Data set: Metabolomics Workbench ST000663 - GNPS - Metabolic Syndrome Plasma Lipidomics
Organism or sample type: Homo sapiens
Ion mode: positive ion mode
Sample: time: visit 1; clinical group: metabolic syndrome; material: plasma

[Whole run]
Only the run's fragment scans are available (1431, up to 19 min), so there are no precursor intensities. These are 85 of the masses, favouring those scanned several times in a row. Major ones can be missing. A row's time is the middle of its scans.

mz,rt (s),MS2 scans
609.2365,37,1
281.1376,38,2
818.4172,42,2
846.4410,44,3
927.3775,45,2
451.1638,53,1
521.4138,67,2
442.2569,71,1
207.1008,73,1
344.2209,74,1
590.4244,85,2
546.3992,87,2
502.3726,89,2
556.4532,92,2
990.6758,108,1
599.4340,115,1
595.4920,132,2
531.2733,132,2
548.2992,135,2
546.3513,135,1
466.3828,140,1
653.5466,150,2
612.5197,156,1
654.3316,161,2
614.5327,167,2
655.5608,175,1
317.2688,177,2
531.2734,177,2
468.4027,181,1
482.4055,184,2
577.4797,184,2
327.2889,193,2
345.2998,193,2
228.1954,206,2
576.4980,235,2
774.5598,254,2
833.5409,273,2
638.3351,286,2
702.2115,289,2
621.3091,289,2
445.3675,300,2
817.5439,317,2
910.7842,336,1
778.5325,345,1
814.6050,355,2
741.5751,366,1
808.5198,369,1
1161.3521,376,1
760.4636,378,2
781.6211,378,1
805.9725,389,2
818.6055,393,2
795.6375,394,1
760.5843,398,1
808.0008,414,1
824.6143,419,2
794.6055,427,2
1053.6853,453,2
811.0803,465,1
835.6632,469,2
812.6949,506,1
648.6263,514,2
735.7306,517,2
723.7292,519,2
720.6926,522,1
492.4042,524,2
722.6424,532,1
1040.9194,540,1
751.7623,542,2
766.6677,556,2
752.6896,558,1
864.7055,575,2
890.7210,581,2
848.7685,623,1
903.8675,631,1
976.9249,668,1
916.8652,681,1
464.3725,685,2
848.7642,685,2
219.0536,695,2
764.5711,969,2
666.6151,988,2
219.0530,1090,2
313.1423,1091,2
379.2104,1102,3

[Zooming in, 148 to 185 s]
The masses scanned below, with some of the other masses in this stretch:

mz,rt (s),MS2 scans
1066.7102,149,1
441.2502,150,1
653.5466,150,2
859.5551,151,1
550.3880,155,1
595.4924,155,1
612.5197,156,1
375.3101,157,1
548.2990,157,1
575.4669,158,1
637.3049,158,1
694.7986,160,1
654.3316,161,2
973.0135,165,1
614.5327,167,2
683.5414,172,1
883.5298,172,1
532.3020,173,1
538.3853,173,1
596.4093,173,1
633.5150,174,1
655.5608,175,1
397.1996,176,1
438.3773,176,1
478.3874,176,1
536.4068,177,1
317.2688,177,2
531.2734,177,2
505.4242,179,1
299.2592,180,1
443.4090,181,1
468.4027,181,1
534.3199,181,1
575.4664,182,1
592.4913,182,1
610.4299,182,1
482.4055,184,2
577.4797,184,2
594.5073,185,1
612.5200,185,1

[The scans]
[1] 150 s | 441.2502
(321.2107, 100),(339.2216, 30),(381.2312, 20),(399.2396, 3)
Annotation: Mass differences fit C2H4O2 to 381.2312. Tentative formulas, best first: C20H41O8S+, score 0.11. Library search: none.

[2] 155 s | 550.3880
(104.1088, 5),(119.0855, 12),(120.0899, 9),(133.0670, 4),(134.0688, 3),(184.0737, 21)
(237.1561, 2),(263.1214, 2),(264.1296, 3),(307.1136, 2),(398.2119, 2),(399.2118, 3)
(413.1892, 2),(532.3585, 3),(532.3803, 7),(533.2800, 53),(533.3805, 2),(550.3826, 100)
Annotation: Mass differences fit H2O to 532.3803. Small ions: 119.0855 C9H11+. No confident formula. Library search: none.

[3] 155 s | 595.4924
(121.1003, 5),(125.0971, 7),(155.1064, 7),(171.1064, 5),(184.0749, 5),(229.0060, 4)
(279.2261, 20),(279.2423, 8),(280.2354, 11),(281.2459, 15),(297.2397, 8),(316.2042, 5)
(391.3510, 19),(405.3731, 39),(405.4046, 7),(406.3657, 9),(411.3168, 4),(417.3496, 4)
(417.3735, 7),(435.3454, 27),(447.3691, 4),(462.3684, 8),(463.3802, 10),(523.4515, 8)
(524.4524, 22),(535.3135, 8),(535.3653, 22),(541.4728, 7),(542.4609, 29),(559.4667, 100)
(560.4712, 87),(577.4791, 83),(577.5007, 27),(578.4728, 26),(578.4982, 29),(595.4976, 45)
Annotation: Tentative composition C36H67O6+.

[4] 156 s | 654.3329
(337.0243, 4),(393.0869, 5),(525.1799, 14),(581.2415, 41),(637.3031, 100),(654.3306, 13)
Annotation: Tentatively CC(C)(C)c1ccc(OP2(=O)OCC3(CO2)COP(=O)(Oc2ccc(C(C)(C)C)cc2C(C)(C)C)OC3)c(C(C)(C)C)c1 (C33H50O8P2, [M+NH4]+). Confidence 0.63.
Ranked candidates for C33H50O8P2 [M+NH4]+: CC(C)(C)c1ccc(OP2(=O)OCC3(CO2)COP(=O)(Oc2ccc(C(C)(C)C)cc2C(C)(C)C)OC3)c(C(C)(C)C)c1 63% | none of these 37%
Peaks: 393.0869 C15H23O8P2+ | 525.1799 C25H35O8P2+ | 581.2415 C29H43O8P2+ (C4H11N lost) | 637.3031 C33H51O8P2+ (NH3 lost) | 654.3306 C33H54NO8P2+ precursor

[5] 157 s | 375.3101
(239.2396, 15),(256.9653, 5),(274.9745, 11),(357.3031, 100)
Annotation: Ion C21H43O5+, likely [M+H]+ of C21H42O5; structure open. A better scan would help confirm this. Confidence 0.87.
Ranked candidates for C21H42O5 [M+H]+: [3-hydroxy-2,2-bis(hydroxymethyl)propyl] hexadecanoate, CCCCCCCCCCCCCCCC(=O)OCC(CO)(CO)CO 16% | none of these 84%
Peaks: 357.3031 C21H41O4+ (H2O lost)

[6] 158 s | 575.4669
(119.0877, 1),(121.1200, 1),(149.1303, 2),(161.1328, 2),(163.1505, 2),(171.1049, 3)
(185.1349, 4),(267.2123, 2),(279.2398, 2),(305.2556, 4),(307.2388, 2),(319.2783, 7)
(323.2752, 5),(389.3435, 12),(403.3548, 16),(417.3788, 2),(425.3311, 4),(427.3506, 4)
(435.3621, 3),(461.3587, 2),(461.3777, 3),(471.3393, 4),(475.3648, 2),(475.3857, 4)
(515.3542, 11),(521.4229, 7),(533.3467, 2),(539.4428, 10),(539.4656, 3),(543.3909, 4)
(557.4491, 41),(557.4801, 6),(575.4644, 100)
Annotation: Tentative composition C36H63O5+.

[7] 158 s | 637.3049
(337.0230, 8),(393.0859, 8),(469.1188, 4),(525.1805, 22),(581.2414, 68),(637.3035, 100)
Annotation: Appears at about the same time as scan 4, and together they fit one molecule, C33H50O8P2, as [M+NH4]+ there and [M+H]+ here. That would make the ion C33H51O8P2+.
Peaks: 393.0859 C15H23O8P2+ | 469.1188 C21H27O8P2+ | 525.1805 C25H35O8P2+ | 581.2414 C29H43O8P2+ (C4H8 lost) | 637.3035 C33H51O8P2+ precursor

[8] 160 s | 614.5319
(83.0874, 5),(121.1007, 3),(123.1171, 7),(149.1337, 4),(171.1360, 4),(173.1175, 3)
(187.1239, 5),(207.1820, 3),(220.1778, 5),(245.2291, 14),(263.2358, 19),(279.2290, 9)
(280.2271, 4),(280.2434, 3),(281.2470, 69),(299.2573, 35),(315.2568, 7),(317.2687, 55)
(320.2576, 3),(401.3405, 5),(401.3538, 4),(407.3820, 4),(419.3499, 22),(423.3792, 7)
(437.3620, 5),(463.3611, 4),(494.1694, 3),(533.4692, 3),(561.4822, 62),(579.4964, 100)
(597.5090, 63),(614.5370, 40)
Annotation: Ion C36H72NO6+, likely [M+NH4]+ of C36H68O6; structure open. Confidence 0.86.
Peaks: 123.1171 C9H15+ | 149.1337 C11H17+ | 263.2358 C18H31O+ | 281.2470 C18H33O2+ | 299.2573 C18H35O3+ | 317.2687 C18H37O4+ | 579.4964 C36H67O5+ (H2O + NH3 lost) | 597.5090 C36H69O6+ (NH3 lost) | 614.5370 C36H72NO6+ precursor

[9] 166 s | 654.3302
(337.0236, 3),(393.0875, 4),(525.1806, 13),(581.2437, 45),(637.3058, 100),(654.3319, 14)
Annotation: Tentatively CC(C)(C)c1ccc(OP2(=O)OCC3(CO2)COP(=O)(Oc2ccc(C(C)(C)C)cc2C(C)(C)C)OC3)c(C(C)(C)C)c1 (C33H50O8P2, [M+NH4]+). Confidence 0.63.
Ranked candidates for C33H50O8P2 [M+NH4]+: CC(C)(C)c1ccc(OP2(=O)OCC3(CO2)COP(=O)(Oc2ccc(C(C)(C)C)cc2C(C)(C)C)OC3)c(C(C)(C)C)c1 63% | none of these 37%
Peaks: 525.1806 C25H35O8P2+ | 581.2437 C29H43O8P2+ (C4H11N lost) | 637.3058 C33H51O8P2+ (NH3 lost) | 654.3319 C33H54NO8P2+ precursor

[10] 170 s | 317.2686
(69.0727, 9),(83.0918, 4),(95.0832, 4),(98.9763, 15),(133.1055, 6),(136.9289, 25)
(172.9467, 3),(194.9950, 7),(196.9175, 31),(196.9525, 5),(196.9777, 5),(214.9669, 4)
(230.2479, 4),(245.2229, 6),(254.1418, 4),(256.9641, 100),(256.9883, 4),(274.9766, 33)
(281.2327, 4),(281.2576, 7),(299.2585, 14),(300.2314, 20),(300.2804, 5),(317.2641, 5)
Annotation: Tentative composition C18H37O4+. Some main peaks are unassigned, so the spectrum may be mixed.

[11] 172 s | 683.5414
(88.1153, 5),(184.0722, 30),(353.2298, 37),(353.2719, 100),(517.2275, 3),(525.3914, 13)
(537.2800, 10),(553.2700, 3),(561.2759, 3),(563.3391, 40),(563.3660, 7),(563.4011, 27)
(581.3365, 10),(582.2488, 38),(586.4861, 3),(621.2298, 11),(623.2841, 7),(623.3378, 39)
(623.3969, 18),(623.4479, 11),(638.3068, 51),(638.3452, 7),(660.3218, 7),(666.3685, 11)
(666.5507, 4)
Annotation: Ion formula C38H76NaO8+; adduct and structure open. A better scan would help confirm this.

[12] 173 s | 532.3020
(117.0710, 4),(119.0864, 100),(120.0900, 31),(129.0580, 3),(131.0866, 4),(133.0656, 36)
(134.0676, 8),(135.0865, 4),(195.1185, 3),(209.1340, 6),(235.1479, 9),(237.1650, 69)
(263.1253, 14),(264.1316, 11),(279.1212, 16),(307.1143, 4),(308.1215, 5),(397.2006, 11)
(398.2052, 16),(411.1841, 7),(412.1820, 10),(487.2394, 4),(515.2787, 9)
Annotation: Small ions: 119.0864 C9H11+. No confident formula. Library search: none.

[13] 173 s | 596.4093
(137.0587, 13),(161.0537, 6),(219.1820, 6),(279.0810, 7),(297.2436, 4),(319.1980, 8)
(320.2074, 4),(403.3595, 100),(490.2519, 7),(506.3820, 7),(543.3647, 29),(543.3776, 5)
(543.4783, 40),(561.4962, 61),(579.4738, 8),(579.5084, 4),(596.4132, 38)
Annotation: Ion C33H58NO8+, likely [M+NH4]+ of C33H54O8; structure open.

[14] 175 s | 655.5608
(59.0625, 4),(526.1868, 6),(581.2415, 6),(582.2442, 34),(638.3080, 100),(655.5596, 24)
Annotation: Ion formula C38H75N2O6+; adduct and structure open. This ion alone may not settle the call. Some main peaks are unassigned, so the spectrum may be mixed.

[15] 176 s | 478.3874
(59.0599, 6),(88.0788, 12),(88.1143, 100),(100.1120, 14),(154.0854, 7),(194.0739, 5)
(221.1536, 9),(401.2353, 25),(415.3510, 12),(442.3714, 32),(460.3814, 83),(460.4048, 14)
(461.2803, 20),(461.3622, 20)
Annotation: Ion formula C29H52NO4+; adduct and structure open.

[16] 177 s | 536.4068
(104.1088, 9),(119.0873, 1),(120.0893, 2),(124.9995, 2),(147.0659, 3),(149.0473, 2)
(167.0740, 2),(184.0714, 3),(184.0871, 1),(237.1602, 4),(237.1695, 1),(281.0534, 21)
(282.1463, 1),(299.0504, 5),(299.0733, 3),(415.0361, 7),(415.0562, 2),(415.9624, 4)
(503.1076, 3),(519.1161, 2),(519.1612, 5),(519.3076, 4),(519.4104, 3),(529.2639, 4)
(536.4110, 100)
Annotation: Tentative composition C28H59NO6P+.

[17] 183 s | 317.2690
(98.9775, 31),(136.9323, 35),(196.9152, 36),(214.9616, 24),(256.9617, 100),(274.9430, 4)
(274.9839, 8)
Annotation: Tentative composition C18H37O4+. A better scan would help confirm this. Some main peaks are unassigned, so the spectrum may be mixed.

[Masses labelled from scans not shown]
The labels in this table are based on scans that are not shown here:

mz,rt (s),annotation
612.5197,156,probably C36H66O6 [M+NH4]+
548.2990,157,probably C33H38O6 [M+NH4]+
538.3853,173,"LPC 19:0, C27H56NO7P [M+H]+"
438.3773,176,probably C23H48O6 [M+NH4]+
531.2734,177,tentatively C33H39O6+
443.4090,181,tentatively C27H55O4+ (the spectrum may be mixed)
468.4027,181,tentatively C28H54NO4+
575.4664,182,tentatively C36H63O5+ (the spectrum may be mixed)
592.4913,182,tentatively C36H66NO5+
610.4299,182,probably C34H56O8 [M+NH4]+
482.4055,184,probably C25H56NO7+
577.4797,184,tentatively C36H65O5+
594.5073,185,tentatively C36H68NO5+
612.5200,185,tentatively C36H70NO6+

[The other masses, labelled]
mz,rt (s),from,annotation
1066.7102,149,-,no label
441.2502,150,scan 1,no label
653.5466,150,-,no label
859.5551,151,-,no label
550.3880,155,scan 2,no label
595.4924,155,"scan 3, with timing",probably [M+H]+ of the molecule that gives 612.5197 (C36H66O6)
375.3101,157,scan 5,probably C21H42O5 [M+H]+
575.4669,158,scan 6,tentatively C36H63O5+
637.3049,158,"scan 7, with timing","probably [M+H]+ of the molecule that gives 654.3316 (C33H50O8P2), usually a lab contaminant"
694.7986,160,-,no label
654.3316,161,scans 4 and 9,"tentatively CC(C)(C)c1ccc(OP2(=O)OCC3(CO2)COP(=O)(Oc2ccc(C(C)(C)C)cc2C(C)(C)C)OC3)c(C(C)(C)C)c1, C33H50O8P2 [M+NH4]+, usually a lab contaminant"
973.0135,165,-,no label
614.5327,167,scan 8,probably C36H68O6 [M+NH4]+
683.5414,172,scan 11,probably C38H76NaO8+
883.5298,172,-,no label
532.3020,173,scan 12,no label
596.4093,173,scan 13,probably C33H54O8 [M+NH4]+
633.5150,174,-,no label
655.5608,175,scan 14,probably C38H75N2O6+ (the spectrum may be mixed)
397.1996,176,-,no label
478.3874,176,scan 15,probably C29H52NO4+
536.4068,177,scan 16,tentatively C28H59NO6P+
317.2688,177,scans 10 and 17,tentatively C18H37O4+ (the spectrum may be mixed)
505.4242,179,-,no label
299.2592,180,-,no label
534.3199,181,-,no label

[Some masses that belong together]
- At 156 s, 2 masses probably come from one molecule, C36H66O6: 612.5197 [M+NH4]+ and 595.4924 [M+H]+.
- At 161 s, 2 masses probably come from one molecule, tentatively CC(C)(C)c1ccc(OP2(=O)OCC3(CO2)COP(=O)(Oc2ccc(C(C)(C)C)cc2C(C)(C)C)OC3)c(C(C)(C)C)c1 (C33H50O8P2), usually a lab contaminant: 654.3316 [M+NH4]+ and 637.3049 [M+H]+.